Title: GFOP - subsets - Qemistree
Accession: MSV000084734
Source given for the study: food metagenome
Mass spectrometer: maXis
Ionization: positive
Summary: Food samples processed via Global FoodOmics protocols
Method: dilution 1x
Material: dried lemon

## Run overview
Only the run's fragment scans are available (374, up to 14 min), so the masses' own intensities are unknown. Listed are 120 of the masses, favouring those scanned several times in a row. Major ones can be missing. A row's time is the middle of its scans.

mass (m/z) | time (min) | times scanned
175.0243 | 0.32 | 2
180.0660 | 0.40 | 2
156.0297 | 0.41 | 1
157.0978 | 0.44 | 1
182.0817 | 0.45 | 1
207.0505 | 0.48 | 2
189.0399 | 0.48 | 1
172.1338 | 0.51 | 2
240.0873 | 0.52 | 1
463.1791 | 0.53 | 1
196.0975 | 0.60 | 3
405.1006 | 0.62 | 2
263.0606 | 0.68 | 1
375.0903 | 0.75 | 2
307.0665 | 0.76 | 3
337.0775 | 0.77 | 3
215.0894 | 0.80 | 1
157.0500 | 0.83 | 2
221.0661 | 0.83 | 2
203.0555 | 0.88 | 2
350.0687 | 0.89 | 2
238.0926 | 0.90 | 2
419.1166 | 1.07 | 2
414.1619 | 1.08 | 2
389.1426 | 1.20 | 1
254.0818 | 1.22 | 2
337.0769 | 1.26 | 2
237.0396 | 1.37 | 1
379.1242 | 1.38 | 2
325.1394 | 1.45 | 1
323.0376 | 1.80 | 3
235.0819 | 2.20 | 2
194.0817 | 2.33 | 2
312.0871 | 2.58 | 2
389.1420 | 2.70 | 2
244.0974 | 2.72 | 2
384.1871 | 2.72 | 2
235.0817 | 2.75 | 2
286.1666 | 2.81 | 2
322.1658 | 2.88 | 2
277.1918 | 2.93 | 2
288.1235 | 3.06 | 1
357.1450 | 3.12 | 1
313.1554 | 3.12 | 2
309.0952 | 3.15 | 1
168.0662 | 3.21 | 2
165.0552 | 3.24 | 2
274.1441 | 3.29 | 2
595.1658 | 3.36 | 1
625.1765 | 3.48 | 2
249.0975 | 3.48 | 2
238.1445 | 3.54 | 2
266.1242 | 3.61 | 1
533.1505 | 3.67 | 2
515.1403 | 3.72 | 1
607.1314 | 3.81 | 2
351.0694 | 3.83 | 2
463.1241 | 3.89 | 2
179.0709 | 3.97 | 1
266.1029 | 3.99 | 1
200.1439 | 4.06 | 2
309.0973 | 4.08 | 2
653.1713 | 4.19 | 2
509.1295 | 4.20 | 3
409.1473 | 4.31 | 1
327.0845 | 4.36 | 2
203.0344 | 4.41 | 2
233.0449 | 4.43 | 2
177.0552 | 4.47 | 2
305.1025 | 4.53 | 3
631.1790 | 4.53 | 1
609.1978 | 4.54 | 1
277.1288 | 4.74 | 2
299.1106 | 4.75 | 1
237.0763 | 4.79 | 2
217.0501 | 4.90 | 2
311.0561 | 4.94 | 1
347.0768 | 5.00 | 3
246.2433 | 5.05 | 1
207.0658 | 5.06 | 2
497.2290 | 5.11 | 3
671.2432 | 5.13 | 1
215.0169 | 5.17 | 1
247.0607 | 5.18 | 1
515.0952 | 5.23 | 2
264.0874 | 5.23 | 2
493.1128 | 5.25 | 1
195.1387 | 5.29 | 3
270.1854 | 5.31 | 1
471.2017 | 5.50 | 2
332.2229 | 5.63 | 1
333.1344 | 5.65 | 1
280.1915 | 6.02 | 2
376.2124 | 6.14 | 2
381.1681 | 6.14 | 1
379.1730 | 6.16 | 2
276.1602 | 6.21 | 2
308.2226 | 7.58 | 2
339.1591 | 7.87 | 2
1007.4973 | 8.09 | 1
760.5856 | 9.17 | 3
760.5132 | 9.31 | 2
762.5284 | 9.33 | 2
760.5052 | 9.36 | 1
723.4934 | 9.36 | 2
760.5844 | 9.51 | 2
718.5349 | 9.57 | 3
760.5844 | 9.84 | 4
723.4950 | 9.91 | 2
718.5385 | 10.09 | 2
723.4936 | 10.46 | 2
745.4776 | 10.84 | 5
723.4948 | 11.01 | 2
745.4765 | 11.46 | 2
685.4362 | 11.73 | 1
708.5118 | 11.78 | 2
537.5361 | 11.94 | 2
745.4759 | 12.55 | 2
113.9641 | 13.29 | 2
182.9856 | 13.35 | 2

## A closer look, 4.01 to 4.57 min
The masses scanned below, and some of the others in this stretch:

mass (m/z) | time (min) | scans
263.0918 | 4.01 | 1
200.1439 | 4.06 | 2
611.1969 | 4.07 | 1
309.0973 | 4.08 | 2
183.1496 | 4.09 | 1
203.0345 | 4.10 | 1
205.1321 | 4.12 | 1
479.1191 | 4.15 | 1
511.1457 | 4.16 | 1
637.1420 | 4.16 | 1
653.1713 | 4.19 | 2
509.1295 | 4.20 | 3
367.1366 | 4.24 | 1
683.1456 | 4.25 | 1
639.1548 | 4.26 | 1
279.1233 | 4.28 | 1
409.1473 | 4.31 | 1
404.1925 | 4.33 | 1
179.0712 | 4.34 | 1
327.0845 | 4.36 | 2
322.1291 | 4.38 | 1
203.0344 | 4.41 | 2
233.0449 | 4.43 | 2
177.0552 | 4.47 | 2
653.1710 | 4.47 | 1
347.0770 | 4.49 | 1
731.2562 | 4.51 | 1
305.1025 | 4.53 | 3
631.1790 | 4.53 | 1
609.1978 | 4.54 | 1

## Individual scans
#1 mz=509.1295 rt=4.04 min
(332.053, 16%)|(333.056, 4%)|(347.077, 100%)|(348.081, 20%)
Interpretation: Ion C23H25O13+, likely [M+H]+ of C23H24O13; structure open. Likely class: Flavonoids.
Fragment ions: 332.053 C16H12O8+• | 347.077 C17H15O8+

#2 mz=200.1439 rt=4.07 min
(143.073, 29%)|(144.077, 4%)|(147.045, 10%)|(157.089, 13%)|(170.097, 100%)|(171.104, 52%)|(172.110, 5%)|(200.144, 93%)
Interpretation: Tentative composition C14H18N+. This spectrum alone may not be enough to confirm it.
Fragment ions: 143.073 C10H9N+• | 157.089 C11H11N+• | 170.097 C12H12N+ | 200.144 C14H18N+ (precursor)

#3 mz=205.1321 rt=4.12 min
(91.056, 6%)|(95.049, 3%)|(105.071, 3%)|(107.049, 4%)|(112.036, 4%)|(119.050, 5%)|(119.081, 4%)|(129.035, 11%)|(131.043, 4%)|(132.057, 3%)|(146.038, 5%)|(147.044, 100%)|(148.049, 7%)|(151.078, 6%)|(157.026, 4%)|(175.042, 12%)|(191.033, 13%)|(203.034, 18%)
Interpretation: Tentative composition C10H18N2NaO+. Another ion of the same compound would help confirm this. Some main peaks are unassigned, so the spectrum may be mixed.

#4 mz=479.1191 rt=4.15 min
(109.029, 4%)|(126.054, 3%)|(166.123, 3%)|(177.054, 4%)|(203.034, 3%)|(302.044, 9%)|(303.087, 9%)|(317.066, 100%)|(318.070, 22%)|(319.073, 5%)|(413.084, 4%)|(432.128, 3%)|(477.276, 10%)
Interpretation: Composition C22H23O12+; not identified further.
Fragment ions: 303.087 C16H15O6+ | 317.066 C16H13O7+

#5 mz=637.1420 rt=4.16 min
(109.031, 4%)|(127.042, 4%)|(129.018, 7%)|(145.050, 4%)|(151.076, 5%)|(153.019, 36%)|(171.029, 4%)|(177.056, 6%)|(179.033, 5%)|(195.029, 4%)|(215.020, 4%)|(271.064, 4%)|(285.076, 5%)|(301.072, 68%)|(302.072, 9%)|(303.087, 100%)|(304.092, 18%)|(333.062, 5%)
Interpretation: Tentative composition C28H29O17+.
Fragment ions: 129.018 C5H5O4+ | 145.050 C6H9O4+ | 151.076 C9H11O2+ | 153.019 C7H5O4+ | 171.029 C7H7O5+ | 195.029 C9H7O5+ | 285.076 C16H13O5+ | 301.072 C16H13O6+ | 303.087 C16H15O6+ | 333.062 C16H13O8+

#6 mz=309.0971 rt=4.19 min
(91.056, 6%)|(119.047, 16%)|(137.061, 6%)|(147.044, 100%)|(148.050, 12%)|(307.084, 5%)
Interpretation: Tentatively O=C(C=Cc1ccc(O)cc1)OC1C(O)OC(CO)C(O)C1O or a related isomer (C15H18O8, [M+H-H2O]+).
Fragment ions: 137.061 C8H9O2+ | 147.044 C9H7O2+

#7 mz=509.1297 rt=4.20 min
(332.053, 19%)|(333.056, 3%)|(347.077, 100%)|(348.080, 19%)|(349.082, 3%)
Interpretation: Ion C23H25O13+, likely [M+H]+ of C23H24O13; structure open.
Fragment ions: 332.053 C16H12O8+• | 347.077 C17H15O8+

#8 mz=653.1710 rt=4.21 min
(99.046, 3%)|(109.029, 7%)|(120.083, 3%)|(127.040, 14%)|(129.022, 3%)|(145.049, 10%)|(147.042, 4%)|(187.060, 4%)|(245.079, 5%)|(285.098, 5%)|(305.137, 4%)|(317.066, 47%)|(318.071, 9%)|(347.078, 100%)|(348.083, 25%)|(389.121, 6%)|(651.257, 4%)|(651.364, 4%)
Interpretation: Ion C29H33O17+, likely [M+H]+ of C29H32O17; structure open.
Fragment ions: 109.029 C6H5O2+ | 127.040 C6H7O3+ | 145.049 C6H9O4+ | 285.098 C13H17O7+ | 317.066 C16H13O7+ | 347.078 C17H15O8+

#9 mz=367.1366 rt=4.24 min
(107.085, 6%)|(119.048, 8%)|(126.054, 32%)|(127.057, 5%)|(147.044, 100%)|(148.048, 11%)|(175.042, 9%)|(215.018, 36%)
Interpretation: Small ions: 107.085 C8H11+. Formula: undetermined. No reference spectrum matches.

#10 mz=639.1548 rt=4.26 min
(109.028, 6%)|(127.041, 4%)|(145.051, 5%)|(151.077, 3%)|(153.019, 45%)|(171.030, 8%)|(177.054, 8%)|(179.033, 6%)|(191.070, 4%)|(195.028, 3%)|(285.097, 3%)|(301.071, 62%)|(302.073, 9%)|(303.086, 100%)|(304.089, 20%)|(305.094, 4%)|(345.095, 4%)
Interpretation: Tentative composition C28H31O17+.
Fragment ions: 109.028 C6H5O2+ | 145.051 C6H9O4+ | 153.019 C7H5O4+ | 171.030 C7H7O5+ | 177.054 C10H9O3+ | 301.071 C16H13O6+ | 303.086 C16H15O6+

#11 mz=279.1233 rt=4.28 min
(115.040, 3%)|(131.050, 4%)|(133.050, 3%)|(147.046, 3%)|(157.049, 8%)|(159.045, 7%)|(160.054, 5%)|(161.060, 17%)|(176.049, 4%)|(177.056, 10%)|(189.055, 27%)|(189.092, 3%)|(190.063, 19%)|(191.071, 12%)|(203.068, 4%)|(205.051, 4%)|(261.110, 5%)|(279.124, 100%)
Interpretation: Ion C15H19O5+, likely [M+H]+ of C15H18O5; structure open.
Candidates for C15H18O5 [M+H]+, with the chance of each: 0.06 Ulopterol, COc1cc2oc(=O)ccc2cc1CC(O)C(C)(C)O | 0.06 Meranzin, COc1ccc2ccc(=O)oc2c1CC(O)C(C)(C)O | 0.88 other
Fragment ions: 115.040 C5H7O3+ | 131.050 C9H7O+ | 133.050 C5H9O4+ | 157.049 C7H9O4+ | 159.045 C10H7O2+ | 161.060 C10H9O2+ | 177.056 C10H9O3+ | 189.055 C11H9O3+ | 189.092 C12H13O2+ | 190.063 C11H10O3+• | 191.071 C11H11O3+ | 279.124 C15H19O5+ (precursor)

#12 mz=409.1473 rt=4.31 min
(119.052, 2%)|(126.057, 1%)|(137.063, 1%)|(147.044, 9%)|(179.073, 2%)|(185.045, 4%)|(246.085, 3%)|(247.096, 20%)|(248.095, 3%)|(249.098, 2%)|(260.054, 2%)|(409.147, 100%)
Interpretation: Ion C18H26NaO9+, likely [M+Na]+ of C18H26O9; structure open.
Fragment ions: 147.044 C9H7O2+ | 185.045 C8H9O5+ | 247.096 C12H16NaO4+ | 409.147 C18H26NaO9+ (precursor)

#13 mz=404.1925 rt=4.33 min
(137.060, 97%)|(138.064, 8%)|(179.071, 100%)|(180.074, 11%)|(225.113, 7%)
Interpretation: Comes out with scan 12, and the two masses fit one molecule, C18H26O9, as [M+Na]+ there and [M+NH4]+ here. That would make the ion C18H30NO9+.
Fragment ions: 137.060 C8H9O2+ | 179.071 C10H11O3+ | 225.113 C12H17O4+

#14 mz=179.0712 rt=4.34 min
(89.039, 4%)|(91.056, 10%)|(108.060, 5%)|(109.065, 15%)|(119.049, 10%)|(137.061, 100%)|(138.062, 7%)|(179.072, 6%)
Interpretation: Composition C10H11O3+; not identified further.
Candidates for C10H12O4 [M+H-H2O]+, with the chance of each: 0.28 4Hydroxy3MEthoxyPhenylPropionic acid, COc1cc(CCC(=O)O)ccc1O | 0.08 COc1ccc(CCC(=O)O)cc1O | 0.64 other
Fragment ions: 89.039 C7H5+ | 109.065 C7H9O+ | 119.049 C8H7O+ | 137.061 C8H9O2+ | 179.072 C10H11O3+ (precursor)

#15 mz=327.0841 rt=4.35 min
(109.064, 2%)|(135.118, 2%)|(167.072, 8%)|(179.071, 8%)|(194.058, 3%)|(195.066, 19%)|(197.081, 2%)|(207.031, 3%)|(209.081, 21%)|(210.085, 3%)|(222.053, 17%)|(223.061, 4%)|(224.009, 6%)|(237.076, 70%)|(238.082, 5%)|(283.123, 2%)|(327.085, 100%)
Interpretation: Ion C16H16NaO6+, likely [M+Na]+ of C16H16O6; structure open.
Candidates for C16H16O6 [M+Na]+, with the chance of each: 0.26 Heraclenol, CC(C)(O)C(O)COc1c2occc2cc2ccc(=O)oc12 | 0.17 Oxypeucedanin, CC(C)(O)C(O)COc1c2ccoc2cc2oc(=O)ccc12 | 0.57 other
Fragment ions: 179.071 C10H11O3+ | 195.066 C10H11O4+ | 209.081 C11H13O4+ | 222.053 C11H10O5+• | 223.061 C11H11O5+ | 237.076 C12H13O5+ | 327.085 C16H16NaO6+ (precursor)

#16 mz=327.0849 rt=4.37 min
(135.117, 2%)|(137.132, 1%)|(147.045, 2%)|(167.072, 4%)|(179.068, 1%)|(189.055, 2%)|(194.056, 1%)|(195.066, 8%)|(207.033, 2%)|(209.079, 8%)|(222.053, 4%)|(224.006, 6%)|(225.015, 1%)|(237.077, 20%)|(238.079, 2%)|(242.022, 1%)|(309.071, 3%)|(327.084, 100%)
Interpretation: Ion C16H16NaO6+, likely [M+Na]+ of C16H16O6; structure open.
Candidates for C16H16O6 [M+Na]+, with the chance of each: 0.26 Heraclenol, CC(C)(O)C(O)COc1c2occc2cc2ccc(=O)oc12 | 0.17 Oxypeucedanin, CC(C)(O)C(O)COc1c2ccoc2cc2oc(=O)ccc12 | 0.57 other
Fragment ions: 147.045 C9H7O2+ | 179.068 C8H12NaO3+ | 189.055 C11H9O3+ | 195.066 C10H11O4+ | 222.053 C11H10O5+• | 237.077 C12H13O5+ | 327.084 C16H16NaO6+ (precursor)

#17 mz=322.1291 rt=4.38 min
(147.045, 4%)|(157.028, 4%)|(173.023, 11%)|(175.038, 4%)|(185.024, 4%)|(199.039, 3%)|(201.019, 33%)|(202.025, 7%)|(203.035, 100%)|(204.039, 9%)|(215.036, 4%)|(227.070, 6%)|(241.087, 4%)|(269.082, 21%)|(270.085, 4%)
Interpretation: Comes out with scan 15, and together they fit one molecule, C16H16O6, as [M+Na]+ there and [M+NH4]+ here. C16H16O6, seen as [M+NH4]+. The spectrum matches Heraclenol, CC(C)(O)C(O)COc1c2occc2cc2ccc(=O)oc12 (MSI level 2).
Fragment ions: 147.045 C9H7O2+ | 203.035 C11H7O4+ (*Oc1c2occc2cc2ccc(=O)oc12) | 227.070 C14H11O3+ | 241.087 C15H13O3+ | 269.082 C16H13O4+

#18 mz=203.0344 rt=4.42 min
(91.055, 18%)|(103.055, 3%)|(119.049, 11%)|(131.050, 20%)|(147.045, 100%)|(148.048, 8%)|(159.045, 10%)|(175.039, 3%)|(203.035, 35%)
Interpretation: Composition C11H7O4+; not identified further.
Fragment ions: 119.049 C8H7O+ | 131.050 C9H7O+ | 147.045 C9H7O2+ | 159.045 C10H7O2+ | 203.035 C11H7O4+ (precursor)

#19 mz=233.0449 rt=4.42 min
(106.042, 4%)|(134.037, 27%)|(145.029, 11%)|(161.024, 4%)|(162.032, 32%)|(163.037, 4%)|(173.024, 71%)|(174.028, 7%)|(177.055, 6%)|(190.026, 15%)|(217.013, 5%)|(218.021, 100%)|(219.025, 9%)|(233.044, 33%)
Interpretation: Level 3: related to the [M+H]+ ion of methoxsalen, COc1c2occc2cc2ccc(=O)oc12, with +O (+15.9949 Da). Ion C12H9O5+, neutral C12H8O5. The formula is firmer than the structure.
Fragment ions: 134.037 C8H6O2+• | 145.029 C9H5O2+ | 161.024 C9H5O3+ | 162.032 C9H6O3+• | 177.055 C10H9O3+ | 190.026 C10H6O4+• | 218.021 C11H6O5+• | 233.044 C12H9O5+ (precursor)

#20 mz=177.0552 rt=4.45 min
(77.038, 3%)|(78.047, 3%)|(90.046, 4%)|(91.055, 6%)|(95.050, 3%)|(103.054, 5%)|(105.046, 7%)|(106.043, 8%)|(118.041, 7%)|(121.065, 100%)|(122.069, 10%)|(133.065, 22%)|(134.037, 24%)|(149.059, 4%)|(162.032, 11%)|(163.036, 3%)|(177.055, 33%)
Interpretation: Level 2: herniarin | C10H8O3 | [M+H]+ | COc1ccc2ccc(=O)oc2c1.
Fragment ions: 77.038 C6H5+ phenyl | 91.055 C7H7+ | 95.050 C6H7O+ | 121.065 C8H9O+ | 133.065 C9H9O+ | 134.037 C8H6O2+• | 162.032 C9H6O3+• | 177.055 C10H9O3+ (precursor)

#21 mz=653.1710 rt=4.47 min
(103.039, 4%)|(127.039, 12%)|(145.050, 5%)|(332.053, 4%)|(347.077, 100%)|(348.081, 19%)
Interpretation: Composition C29H33O17+; not identified further.
Fragment ions: 127.039 C6H7O3+ | 145.050 C6H9O4+ | 347.077 C17H15O8+

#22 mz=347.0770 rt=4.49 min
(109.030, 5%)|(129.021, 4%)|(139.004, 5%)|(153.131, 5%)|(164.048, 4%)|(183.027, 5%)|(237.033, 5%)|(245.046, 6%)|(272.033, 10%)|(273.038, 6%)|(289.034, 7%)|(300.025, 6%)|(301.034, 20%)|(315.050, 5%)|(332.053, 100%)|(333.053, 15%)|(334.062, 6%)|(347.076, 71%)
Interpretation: [M+H]+ of C17H14O8: Limocitrin, COc1cc(-c2oc3c(OC)c(O)cc(O)c3c(=O)c2O)ccc1O, or an isomer much like it.
Candidates for C17H14O8 [M+H]+, with the chance of each: 0.18 Limocitrin, COc1cc(-c2oc3c(OC)c(O)cc(O)c3c(=O)c2O)ccc1O | 0.04 Gossypetin 8,4'-dimethyl ether, COc1ccc(-c2oc3c(OC)c(O)cc(O)c3c(=O)c2O)cc1O | 0.78 other
Fragment ions: 245.046 C13H9O5+ | 272.033 C14H8O6+• | 289.034 C14H9O7+ | 301.034 C15H9O7+ | 315.050 C16H11O7+ | 332.053 C16H12O8+• | 347.076 C17H15O8+ (precursor)

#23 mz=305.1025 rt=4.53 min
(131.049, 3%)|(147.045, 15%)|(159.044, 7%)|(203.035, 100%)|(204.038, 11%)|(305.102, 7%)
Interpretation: C16H16O6, seen as [M+H]+. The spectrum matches Oxypeucedanin, CC(C)(O)C(O)COc1c2ccoc2cc2oc(=O)ccc12 (MSI level 2).
Fragment ions: 131.049 C9H7O+ | 147.045 C9H7O2+ | 159.044 C10H7O2+ | 203.035 C11H7O4+ (*Oc1c2ccoc2cc2oc(=O)ccc12) | 305.102 C16H17O6+ (precursor)

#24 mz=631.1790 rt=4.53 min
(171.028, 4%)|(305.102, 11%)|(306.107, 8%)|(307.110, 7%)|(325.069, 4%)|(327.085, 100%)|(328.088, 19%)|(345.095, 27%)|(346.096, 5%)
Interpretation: Appears at about the same time as scan 23, and together they fit one molecule, C16H16O6, as [M+H]+ there and [2M+Na]+ here. The ion is then C32H32NaO12+.
Fragment ions: 307.110 C21H16NaO+ | 325.069 C16H14NaO6+ | 327.085 C16H16NaO6+ | 345.095 C16H18NaO7+

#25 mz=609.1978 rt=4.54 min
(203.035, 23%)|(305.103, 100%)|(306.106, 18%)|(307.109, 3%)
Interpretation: Appears at about the same time as scan 23, and together they fit one molecule, C16H16O6, as [M+H]+ there and [2M+H]+ here. That would make the ion C32H33O12+.
Fragment ions: 203.035 C11H7O4+ | 305.103 C16H17O6+

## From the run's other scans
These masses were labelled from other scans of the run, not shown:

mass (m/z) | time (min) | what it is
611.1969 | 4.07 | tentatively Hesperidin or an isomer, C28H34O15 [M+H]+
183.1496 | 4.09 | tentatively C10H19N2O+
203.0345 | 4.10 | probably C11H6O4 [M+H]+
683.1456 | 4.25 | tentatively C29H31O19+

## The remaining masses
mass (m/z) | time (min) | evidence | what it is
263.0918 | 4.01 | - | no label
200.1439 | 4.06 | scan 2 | tentatively C14H18N+
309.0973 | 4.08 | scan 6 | tentatively O=C(C=Cc1ccc(O)cc1)OC1C(O)OC(CO)C(O)C1O or an isomer, C15H18O8 [M+H-H2O]+
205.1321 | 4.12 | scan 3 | tentatively C10H18N2NaO+ (the spectrum may be mixed)
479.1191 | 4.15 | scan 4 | C22H23O12+
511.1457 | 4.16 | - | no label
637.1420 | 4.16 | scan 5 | tentatively C28H29O17+
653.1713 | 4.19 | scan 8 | probably C29H32O17 [M+H]+
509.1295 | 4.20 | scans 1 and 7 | probably C23H24O13 [M+H]+
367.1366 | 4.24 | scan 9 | no label
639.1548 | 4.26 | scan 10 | tentatively C28H31O17+
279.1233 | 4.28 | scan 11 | probably C15H18O5 [M+H]+
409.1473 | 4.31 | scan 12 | probably C18H26O9 [M+Na]+
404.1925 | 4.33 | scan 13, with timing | probably [M+NH4]+ of the molecule that gives 409.1473 (C18H26O9)
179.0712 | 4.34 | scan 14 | C10H11O3+
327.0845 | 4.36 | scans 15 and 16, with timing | probably [M+Na]+ of the molecule that gives 322.1291 (putatively Heraclenol)
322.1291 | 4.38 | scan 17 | putatively Heraclenol, C16H16O6 [M+NH4]+
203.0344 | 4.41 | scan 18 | C11H7O4+
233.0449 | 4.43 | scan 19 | probably C12H8O5 [M+H]+
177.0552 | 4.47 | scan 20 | putatively herniarin, C10H8O3 [M+H]+
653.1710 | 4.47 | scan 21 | C29H33O17+
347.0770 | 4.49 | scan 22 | Limocitrin or an isomer, C17H14O8 [M+H]+
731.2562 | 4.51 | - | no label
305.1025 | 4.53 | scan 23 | putatively Oxypeucedanin, C16H16O6 [M+H]+
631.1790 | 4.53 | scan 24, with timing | probably [2M+Na]+ of the molecule that gives 305.1025 (putatively Oxypeucedanin)
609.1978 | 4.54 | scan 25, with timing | probably [2M+H]+ of the molecule that gives 305.1025 (putatively Oxypeucedanin)

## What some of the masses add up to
- At 4.31 min, 2 masses probably come from one molecule, C18H26O9: 409.1473 [M+Na]+ and 404.1925 [M+NH4]+.
- At 4.38 min, 2 masses probably come from one molecule, putatively Heraclenol (C16H16O6): 322.1291 [M+NH4]+ and 327.0845 [M+Na]+.
- At 4.53 min, 3 masses probably come from one molecule, putatively Oxypeucedanin (C16H16O6): 305.1025 [M+H]+, 609.1978 [2M+H]+ and 631.1790 [2M+Na]+.